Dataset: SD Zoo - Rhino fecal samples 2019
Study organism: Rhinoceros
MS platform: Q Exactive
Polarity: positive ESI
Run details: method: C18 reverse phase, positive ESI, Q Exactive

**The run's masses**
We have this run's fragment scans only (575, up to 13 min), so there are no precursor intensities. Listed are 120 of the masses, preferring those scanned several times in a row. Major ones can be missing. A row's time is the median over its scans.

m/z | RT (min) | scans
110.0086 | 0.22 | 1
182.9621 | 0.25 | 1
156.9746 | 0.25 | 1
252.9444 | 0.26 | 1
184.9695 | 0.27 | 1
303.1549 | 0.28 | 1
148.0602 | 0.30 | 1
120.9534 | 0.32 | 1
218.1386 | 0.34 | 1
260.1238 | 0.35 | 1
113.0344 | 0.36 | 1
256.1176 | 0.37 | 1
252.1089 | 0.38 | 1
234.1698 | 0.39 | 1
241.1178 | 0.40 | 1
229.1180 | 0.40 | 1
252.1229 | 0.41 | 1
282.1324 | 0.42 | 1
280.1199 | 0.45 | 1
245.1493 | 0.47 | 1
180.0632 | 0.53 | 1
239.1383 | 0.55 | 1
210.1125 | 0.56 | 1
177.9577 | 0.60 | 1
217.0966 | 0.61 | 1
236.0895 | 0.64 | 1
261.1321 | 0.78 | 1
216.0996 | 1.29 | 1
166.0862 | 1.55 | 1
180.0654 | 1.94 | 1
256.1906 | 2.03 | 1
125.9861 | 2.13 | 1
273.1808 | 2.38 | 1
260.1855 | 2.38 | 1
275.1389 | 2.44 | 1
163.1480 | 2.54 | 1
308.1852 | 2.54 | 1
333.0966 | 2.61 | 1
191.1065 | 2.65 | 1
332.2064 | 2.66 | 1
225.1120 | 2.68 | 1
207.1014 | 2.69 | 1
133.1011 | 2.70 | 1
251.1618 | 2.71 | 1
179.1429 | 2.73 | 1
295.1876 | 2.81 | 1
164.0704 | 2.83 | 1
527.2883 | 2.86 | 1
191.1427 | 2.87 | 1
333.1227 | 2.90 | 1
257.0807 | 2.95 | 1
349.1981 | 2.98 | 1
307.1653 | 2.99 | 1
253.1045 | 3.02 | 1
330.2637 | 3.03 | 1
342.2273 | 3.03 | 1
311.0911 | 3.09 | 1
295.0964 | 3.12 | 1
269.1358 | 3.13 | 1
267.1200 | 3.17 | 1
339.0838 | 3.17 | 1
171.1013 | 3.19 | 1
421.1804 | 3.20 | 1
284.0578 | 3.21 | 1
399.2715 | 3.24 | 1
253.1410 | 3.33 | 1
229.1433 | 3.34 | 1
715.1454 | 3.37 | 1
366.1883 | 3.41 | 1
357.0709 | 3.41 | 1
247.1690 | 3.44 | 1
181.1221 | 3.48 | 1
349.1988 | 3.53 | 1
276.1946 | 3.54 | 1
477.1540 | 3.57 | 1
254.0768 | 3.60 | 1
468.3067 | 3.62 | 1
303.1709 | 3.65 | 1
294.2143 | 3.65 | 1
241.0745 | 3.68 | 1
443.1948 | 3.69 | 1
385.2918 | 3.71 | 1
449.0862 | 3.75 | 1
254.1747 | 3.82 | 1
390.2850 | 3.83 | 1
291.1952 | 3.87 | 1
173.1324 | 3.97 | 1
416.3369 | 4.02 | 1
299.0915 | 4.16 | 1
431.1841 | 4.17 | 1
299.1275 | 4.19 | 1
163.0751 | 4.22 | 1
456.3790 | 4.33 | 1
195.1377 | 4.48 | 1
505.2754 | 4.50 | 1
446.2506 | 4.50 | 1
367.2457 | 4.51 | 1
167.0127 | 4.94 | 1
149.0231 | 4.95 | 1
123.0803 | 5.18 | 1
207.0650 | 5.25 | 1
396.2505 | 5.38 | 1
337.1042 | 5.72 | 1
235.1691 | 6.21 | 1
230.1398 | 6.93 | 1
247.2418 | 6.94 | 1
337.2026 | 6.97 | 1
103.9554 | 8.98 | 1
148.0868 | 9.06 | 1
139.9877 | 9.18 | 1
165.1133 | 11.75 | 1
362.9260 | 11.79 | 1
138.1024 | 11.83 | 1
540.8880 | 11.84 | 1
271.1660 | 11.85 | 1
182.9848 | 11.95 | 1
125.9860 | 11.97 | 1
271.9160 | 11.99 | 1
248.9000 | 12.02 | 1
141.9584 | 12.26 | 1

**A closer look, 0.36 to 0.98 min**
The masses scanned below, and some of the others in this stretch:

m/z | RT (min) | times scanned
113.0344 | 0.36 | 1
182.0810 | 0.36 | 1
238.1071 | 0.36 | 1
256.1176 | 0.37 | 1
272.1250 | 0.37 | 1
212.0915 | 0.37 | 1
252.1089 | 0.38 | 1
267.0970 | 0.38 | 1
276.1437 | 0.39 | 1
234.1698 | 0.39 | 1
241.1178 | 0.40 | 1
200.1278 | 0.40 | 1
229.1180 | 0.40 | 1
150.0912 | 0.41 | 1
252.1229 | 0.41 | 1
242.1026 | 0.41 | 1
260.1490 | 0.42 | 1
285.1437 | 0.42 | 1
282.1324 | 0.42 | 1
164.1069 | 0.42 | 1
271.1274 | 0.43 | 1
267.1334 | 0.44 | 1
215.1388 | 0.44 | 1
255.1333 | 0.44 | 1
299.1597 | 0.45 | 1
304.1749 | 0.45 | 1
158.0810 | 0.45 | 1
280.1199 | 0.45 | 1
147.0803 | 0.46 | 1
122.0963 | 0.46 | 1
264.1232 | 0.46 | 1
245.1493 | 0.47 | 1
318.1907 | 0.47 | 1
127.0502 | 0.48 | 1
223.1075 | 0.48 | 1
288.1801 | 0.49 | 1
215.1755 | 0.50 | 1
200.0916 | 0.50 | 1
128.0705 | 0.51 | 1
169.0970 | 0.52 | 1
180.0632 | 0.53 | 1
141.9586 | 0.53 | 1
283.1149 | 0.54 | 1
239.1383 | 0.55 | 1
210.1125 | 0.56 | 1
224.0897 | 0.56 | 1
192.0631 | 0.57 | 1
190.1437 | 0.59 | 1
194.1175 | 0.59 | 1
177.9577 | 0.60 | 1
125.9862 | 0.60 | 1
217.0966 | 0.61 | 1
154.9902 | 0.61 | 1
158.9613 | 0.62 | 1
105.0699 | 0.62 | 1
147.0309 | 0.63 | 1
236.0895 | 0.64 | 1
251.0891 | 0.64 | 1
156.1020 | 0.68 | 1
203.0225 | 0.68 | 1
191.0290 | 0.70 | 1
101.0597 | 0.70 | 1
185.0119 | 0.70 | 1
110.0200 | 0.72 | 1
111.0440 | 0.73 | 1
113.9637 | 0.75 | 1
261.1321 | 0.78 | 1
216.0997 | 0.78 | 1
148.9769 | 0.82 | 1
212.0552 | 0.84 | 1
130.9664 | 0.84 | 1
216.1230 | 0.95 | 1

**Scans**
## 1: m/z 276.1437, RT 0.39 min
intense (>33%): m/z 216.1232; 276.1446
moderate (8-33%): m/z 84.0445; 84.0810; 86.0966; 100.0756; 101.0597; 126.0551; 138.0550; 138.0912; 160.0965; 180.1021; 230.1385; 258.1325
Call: The ion is C12H22NO6+.
Assigned peaks: 276.1446 C12H22NO6+ precursor | 230.1385 C11H20NO4+ (CH2O2 lost) | 216.1232 C10H18NO4+ (C2H4O2 lost) | 180.1021 C10H14NO2+ | 160.0965 C7H14NO3+ | 138.0912 C8H12NO+ | 138.0550 C7H8NO2+ | 126.0551 C6H8NO2+ | 101.0597 C5H9O2+ | 100.0756 C5H10NO+ | 86.0966 C5H12N+ | 84.0810 C5H10N+ | 84.0445 C4H6NO+

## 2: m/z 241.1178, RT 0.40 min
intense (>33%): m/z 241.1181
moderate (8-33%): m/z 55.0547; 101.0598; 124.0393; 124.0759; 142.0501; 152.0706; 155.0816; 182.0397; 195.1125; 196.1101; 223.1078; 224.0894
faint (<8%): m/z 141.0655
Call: The ion is C11H17N2O4+.
Assigned peaks: 241.1181 C11H17N2O4+ precursor | 223.1078 C11H15N2O3+ (H2O lost) | 195.1125 C10H15N2O2+ (CH2O2 lost) | 155.0816 C7H11N2O2+ (C4H6O2 lost) | 152.0706 C8H10NO2+ (C3H7NO2 lost) | 142.0501 C6H8NO3+ (C5H9NO lost) | 141.0655 C6H9N2O2+ | 124.0759 C7H10NO+ | 124.0393 C6H6NO2+ | 101.0598 C5H9O2+ | 55.0547 C4H7+

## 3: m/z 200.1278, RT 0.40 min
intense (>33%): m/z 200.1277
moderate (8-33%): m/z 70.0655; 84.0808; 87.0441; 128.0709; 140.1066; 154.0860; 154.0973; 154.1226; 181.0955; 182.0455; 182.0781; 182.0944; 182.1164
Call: The ion is C10H18NO3+.
Assigned peaks: 200.1277 C10H18NO3+ precursor | 182.0944 C10H14O3+• | 154.1226 C9H16NO+ (CH2O2 lost) | 154.0860 C8H12NO2+ (C2H6O lost) | 140.1066 C8H14NO+ (C2H4O2 lost) | 128.0709 C6H10NO2+ (C4H8O lost) | 87.0441 C4H7O2+ | 84.0808 C5H10N+ | 70.0655 C4H8N+

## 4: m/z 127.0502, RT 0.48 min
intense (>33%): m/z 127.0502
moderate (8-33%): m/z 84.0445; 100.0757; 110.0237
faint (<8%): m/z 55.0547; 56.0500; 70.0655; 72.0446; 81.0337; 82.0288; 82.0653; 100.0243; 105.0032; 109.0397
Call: Likely Thymine, Cc1cnc(O)nc1O (C5H6N2O2, [M+H]+). Class: Diazines.
Ranked candidates for C5H6N2O2 [M+H]+: Thymine, Cc1cnc(O)nc1O, p=85% | other, p=15%
Assigned peaks: 127.0502 C5H7N2O2+ precursor | 110.0237 C5H4NO2+ (NH3 lost) | 109.0397 C5H5N2O+ (H2O lost) | 84.0445 C4H6NO+ (HNCO lost) | 82.0288 C4H4NO+ (CH3NO lost) | 72.0446 C3H6NO+ (C2HNO lost) | 56.0500 C3H6N+ (C2HNO2 lost) | 55.0547 C4H7+ (CN2O2 lost)

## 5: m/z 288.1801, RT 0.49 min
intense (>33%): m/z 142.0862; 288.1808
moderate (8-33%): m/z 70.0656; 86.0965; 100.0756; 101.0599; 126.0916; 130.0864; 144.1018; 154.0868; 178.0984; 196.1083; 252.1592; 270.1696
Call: Tentative composition C14H26NO5+. A better scan would help confirm this.
Assigned peaks: 288.1808 C14H26NO5+ precursor | 270.1696 C14H24NO4+ (H2O lost) | 252.1592 C14H22NO3+ (2 H2O lost) | 178.0984 C11H14O2+• | 154.0868 C8H12NO2+ | 144.1018 C7H14NO2+ | 142.0862 C7H12NO2+ | 130.0864 C6H12NO2+ | 126.0916 C7H12NO+ | 101.0599 C5H9O2+ | 100.0756 C5H10NO+ | 86.0965 C5H12N+ | 70.0656 C4H8N+

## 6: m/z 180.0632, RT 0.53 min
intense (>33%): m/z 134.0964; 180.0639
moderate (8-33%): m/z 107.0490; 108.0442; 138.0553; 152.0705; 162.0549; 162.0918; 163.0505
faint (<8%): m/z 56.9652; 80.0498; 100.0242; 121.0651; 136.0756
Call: Tentative composition C7H11NNaO3+. This ion alone may not settle the call.

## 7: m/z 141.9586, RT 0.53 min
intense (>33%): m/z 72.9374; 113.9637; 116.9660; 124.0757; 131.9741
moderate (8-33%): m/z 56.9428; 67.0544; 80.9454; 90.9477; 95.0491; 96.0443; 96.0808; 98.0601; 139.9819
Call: Probably not a sample metabolite as such: iron adduct ion, FeC3H4NO2+.

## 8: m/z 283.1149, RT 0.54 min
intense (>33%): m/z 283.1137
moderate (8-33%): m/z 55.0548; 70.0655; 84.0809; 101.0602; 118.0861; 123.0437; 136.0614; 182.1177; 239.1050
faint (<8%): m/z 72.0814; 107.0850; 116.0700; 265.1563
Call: Small ions: 136.0614 C5H6N5+, 118.0861 C5H12NO2+, 107.0850 C8H11+, 101.0602 C5H9O2+, 84.0809 C5H10N+, 70.0655 C4H8N+. Often a marker: 136.0614 (protonated adenine), 84.0809 (lysine or pipecolate immonium), 70.0655 (proline immonium); isomers are possible. Formula: undetermined. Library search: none.

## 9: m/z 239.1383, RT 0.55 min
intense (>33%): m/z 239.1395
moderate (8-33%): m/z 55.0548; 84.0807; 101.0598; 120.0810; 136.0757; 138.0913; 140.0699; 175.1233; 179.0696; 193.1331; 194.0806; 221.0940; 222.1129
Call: Tentative composition C12H19N2O3+. A better scan would help confirm this.
Assigned peaks: 239.1395 C12H19N2O3+ precursor | 222.1129 C12H16NO3+ (NH3 lost) | 194.0806 C10H12NO3+ (C2H7N lost) | 193.1331 C11H17N2O+ (CH2O2 lost) | 179.0696 C10H11O3+ (C2H8N2 lost) | 175.1233 C11H15N2+ (CH2O2 + H2O lost) | 140.0699 C7H10NO2+ (C5H9NO lost) | 138.0913 C8H12NO+ | 136.0757 C8H10NO+ | 120.0810 C8H10N+ | 101.0598 C5H9O2+ | 84.0807 C5H10N+ | 55.0548 C4H7+

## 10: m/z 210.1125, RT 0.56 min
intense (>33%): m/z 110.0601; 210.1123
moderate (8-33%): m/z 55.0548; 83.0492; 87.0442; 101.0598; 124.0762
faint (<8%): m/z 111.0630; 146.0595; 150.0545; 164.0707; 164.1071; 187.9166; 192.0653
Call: Ion C11H16NO3+, likely [M+H]+ of C11H15NO3; structure open.
Assigned peaks: 210.1123 C11H16NO3+ precursor | 164.1071 C10H14NO+ (CH2O2 lost) | 164.0707 C9H10NO2+ (C2H6O lost) | 150.0545 C8H8NO2+ (C3H8O lost) | 146.0595 C9H8NO+ | 124.0762 C7H10NO+ (C4H6O2 lost) | 110.0601 C6H8NO+ | 101.0598 C5H9O2+ | 87.0442 C4H7O2+ | 83.0492 C5H7O+ | 55.0548 C4H7+

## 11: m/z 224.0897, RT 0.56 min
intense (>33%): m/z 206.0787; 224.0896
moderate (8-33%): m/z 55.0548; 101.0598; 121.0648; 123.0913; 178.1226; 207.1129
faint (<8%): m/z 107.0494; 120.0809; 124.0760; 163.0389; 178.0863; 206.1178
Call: Mass differences fit H2O to 206.0787. Small ions: 124.0760 C7H10NO+, 101.0598 C5H9O2+. Candidate ion formulas, none certain: C9H15NNaO4+, score 0.11. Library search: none.

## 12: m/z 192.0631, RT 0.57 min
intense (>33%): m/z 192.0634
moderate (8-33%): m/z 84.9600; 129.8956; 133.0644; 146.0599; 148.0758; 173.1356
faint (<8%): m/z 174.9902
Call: The ion is C8H11NNaO3+. This ion alone may not settle the call.

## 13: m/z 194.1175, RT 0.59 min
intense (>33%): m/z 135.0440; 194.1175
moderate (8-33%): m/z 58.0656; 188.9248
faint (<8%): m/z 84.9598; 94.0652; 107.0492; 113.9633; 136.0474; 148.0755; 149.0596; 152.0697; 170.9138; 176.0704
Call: [M]+ of C11H16NO2; best candidate, uncertain: (4-carboxyphenyl)methyl-trimethylazanium, C[N+](C)(C)Cc1ccc(C(=O)O)cc1.
Ranked candidates for C11H16NO2 [M]+: (4-carboxyphenyl)methyl-trimethylazanium, C[N+](C)(C)Cc1ccc(C(=O)O)cc1, p=65% | (3-carboxyphenyl)methyl-trimethylazanium, C[N+](C)(C)Cc1cccc(C(=O)O)c1, p=3% | other, p=32%
Assigned peaks: 194.1175 C11H16NO2+ precursor | 149.0596 C9H9O2+ (C2H7N lost) | 148.0755 C9H10NO+ (C2H6O lost) | 135.0440 C8H7O2+ (C3H9N lost) | 107.0492 C7H7O+ (C4H9NO lost) | 94.0652 C6H8N+ | 58.0656 C3H8N+

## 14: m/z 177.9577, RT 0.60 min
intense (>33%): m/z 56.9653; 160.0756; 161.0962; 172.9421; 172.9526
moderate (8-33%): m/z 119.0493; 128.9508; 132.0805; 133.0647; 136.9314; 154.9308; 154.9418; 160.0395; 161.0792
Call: Likely inorganic or metal-containing ion. A better scan would help confirm this.

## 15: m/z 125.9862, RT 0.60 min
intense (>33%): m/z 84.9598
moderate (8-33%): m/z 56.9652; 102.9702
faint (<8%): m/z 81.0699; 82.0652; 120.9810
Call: Probably not a sample metabolite as such: calcium adduct ion, CaC3H4NO2+.

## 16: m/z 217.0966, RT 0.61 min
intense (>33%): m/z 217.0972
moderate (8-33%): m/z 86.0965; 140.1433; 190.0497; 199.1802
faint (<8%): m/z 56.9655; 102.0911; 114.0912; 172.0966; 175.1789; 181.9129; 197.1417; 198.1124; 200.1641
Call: Tentative composition C12H13N2O2+. A better scan would help confirm this.

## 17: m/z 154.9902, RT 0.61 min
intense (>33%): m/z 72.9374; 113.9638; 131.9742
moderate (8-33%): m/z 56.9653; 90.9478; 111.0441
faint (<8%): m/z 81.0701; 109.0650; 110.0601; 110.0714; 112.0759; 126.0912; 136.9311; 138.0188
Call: Likely inorganic or metal-containing ion.

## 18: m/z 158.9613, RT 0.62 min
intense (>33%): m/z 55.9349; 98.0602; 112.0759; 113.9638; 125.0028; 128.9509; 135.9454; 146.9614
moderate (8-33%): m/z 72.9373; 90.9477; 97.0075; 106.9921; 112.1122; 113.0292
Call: Likely salt cluster ion.

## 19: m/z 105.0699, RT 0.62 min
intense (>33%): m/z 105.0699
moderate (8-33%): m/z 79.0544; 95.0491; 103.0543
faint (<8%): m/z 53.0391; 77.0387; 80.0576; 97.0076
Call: The ion is C8H9+.

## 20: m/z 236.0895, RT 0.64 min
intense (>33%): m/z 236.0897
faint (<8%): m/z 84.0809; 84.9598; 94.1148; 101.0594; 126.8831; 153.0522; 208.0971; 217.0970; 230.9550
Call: Tentative composition C10H15NNaO4+. A better scan would help confirm this.

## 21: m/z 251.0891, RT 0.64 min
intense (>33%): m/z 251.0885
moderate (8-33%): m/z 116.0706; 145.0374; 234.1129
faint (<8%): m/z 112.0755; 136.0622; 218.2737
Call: Small ions: 136.0622 C5H6N5+, 116.0706 C5H10NO2+, 112.0755 C6H10NO+. Often a marker: 136.0622 (protonated adenine); isomers are possible. Formula: undetermined. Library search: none.

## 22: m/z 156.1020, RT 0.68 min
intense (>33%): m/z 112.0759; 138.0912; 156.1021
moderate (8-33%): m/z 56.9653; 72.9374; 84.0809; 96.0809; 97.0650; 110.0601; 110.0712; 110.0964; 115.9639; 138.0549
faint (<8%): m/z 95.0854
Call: Ion C8H14NO2+, likely [M+H]+ of C8H13NO2; structure open.
Assigned peaks: 156.1021 C8H14NO2+ precursor | 138.0912 C8H12NO+ (H2O lost) | 112.0759 C6H10NO+ (C2H4O lost) | 110.0964 C7H12N+ (CH2O2 lost) | 110.0601 C6H8NO+ (C2H6O lost) | 97.0650 C6H9O+ (C2H5NO lost) | 96.0809 C6H10N+ (C2H4O2 lost) | 95.0854 C7H11+ (CH3NO2 lost) | 84.0809 C5H10N+ (C3H4O2 lost)

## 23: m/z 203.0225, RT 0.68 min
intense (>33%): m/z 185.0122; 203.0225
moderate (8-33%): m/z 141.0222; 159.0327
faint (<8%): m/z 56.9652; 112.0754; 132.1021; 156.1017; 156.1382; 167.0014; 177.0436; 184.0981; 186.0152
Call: Probably not a sample metabolite as such: calcium adduct ion, CaC6H11O5+.

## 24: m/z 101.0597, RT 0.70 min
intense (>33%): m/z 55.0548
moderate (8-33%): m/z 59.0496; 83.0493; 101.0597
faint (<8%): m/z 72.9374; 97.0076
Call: [M+H]+ of C5H8O2; a weak lead is 5-valerolactone, O=C1CCCCO1 or something close to it. Class: Lactones.
Ranked candidates for C5H8O2 [M+H]+: 5-valerolactone, O=C1CCCCO1, p=32% | Gamma-Valerolactone, CC1CCC(=O)O1, p=5% | other, p=63%
Assigned peaks: 101.0597 C5H9O2+ precursor | 83.0493 C5H7O+ (H2O lost) | 59.0496 C3H7O+ (C2H2O lost) | 55.0548 C4H7+ (CH2O2 lost)

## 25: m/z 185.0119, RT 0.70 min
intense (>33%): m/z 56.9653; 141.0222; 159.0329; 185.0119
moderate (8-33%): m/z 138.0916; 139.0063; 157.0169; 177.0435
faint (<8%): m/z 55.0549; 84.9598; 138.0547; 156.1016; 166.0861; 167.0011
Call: Probably not a sample metabolite as such: calcium adduct ion, CaC6H9O4+.

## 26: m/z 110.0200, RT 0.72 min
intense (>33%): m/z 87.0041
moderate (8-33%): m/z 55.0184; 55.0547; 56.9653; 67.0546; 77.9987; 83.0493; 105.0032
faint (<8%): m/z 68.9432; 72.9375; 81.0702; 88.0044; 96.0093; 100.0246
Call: Likely inorganic or metal-containing ion. A better scan would help confirm this.

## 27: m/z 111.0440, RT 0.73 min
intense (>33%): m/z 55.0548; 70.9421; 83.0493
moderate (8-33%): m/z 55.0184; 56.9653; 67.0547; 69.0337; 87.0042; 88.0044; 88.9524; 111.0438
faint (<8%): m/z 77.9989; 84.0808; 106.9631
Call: The ion is C6H7O2+. Much of the strong signal is not assigned to this ion.

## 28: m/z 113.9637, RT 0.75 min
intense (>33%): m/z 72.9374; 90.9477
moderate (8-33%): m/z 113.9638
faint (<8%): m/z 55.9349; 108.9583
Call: Likely inorganic or metal-containing ion.

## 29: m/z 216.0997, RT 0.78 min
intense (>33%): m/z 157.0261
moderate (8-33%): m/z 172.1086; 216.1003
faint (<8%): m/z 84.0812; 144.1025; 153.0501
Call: Ion C11H15NNaO2+, likely [M+Na]+ of C11H15NO2; structure open. A better scan would help confirm this.
Assigned peaks: 216.1003 C11H15NNaO2+ precursor | 157.0261 C8H6NaO2+ (C3H9N lost) | 144.1025 C7H14NO2+ (C4HNa lost) | 84.0812 C5H10N+

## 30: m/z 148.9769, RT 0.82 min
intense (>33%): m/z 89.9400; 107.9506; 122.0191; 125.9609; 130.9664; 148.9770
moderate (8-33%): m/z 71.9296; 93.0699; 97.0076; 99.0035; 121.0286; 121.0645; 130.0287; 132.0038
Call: Probably not a sample metabolite as such: iron adduct ion, FeC2H7NO3+.

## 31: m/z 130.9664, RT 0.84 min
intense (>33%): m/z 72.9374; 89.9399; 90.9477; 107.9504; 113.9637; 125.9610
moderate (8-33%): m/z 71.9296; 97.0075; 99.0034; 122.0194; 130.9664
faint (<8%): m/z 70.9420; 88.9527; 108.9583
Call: Likely inorganic or metal-containing ion.

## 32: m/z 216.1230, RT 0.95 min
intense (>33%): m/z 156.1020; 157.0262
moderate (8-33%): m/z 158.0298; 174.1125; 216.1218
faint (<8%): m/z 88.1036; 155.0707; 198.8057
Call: Tentative composition C10H18NO4+.

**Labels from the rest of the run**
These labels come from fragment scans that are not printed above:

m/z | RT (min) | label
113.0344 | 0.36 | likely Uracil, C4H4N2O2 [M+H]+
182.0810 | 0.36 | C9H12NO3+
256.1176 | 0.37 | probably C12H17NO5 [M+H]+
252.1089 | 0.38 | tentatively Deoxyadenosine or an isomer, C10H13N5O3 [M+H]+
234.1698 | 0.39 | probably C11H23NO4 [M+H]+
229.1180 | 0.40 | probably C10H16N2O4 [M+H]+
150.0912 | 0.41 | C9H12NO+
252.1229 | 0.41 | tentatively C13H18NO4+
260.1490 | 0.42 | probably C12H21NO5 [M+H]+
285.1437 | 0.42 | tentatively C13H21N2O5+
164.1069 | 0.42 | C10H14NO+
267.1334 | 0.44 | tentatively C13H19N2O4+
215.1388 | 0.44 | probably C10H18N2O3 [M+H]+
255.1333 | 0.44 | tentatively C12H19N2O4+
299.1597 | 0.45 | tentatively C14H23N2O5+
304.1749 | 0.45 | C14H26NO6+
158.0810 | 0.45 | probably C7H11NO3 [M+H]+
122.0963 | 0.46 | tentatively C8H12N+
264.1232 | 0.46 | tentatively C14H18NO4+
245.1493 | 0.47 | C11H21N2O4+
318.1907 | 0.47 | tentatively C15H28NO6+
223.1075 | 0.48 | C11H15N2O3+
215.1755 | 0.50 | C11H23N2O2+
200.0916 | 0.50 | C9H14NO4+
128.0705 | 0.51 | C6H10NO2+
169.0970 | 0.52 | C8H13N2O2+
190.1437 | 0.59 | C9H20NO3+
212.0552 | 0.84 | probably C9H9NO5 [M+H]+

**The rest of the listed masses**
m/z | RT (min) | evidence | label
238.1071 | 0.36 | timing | probably [M+H-H2O]+ of the molecule that gives 256.1176 (C12H17NO5)
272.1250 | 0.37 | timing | probably [M+K]+ of the molecule that gives 234.1698 (C11H23NO4)
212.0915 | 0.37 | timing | probably [M+H-NH3]+ of the molecule that gives 229.1180 (C10H16N2O4)
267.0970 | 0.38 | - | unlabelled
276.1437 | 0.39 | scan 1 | C12H22NO6+
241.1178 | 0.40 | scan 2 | C11H17N2O4+
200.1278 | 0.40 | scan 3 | C10H18NO3+
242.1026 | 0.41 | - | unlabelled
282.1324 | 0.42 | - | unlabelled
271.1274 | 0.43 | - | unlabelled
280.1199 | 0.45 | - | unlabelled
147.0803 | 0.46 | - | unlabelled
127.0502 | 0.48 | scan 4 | likely Thymine, C5H6N2O2 [M+H]+
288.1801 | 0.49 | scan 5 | tentatively C14H26NO5+
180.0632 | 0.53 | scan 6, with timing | probably [M+Na]+ of the molecule that gives 158.0810 (C7H11NO3)
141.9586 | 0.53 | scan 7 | probably an iron adduct ion
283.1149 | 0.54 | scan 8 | unlabelled
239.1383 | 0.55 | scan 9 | tentatively C12H19N2O3+
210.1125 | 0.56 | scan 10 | probably C11H15NO3 [M+H]+
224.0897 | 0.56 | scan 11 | unlabelled
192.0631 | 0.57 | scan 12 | probably C8H11NNaO3+
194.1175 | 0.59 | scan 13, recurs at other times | tentatively (4-carboxyphenyl)methyl-trimethylazanium, C11H16NO2 [M]+, usually a lab contaminant (perhaps background, or a peak's tail)
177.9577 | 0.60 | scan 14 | probably an inorganic or metal-containing ion
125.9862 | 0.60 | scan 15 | probably a calcium adduct ion
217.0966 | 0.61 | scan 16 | tentatively C12H13N2O2+
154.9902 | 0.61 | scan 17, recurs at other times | probably an inorganic or metal-containing ion (perhaps background, or a peak's tail)
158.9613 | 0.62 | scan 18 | probably a salt cluster ion
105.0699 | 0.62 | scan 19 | probably C8H9+
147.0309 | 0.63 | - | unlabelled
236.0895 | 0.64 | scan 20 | tentatively C10H15NNaO4+
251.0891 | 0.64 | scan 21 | unlabelled
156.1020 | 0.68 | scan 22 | probably C8H13NO2 [M+H]+
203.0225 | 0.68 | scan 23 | probably a calcium adduct ion
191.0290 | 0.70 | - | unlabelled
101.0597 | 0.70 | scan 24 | tentatively 5-valerolactone or an isomer, C5H8O2 [M+H]+
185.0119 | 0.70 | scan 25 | probably a calcium adduct ion
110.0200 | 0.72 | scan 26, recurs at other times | probably an inorganic or metal-containing ion (perhaps background, or a peak's tail)
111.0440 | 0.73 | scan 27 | probably C6H7O2+ (the spectrum may be mixed)
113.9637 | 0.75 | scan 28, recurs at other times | probably an inorganic or metal-containing ion (perhaps background, or a peak's tail)
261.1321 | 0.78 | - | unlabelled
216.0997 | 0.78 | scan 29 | probably C11H15NO2 [M+Na]+
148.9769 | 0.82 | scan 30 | probably an iron adduct ion
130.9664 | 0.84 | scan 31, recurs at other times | probably an inorganic or metal-containing ion (perhaps background, or a peak's tail)
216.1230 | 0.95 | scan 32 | tentatively C10H18NO4+

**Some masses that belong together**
- At 0.37 min, 2 masses probably come from one molecule, C12H17NO5: 256.1176 [M+H]+ and 238.1071 [M+H-H2O]+.
- At 0.39 min, 2 masses probably come from one molecule, C11H23NO4: 234.1698 [M+H]+ and 272.1250 [M+K]+.
- At 0.40 min, 2 masses probably come from one molecule, C10H16N2O4: 229.1180 [M+H]+ and 212.0915 [M+H-NH3]+.
- At 0.45 min, 2 masses probably come from one molecule, C7H11NO3: 158.0810 [M+H]+ and 180.0632 [M+Na]+.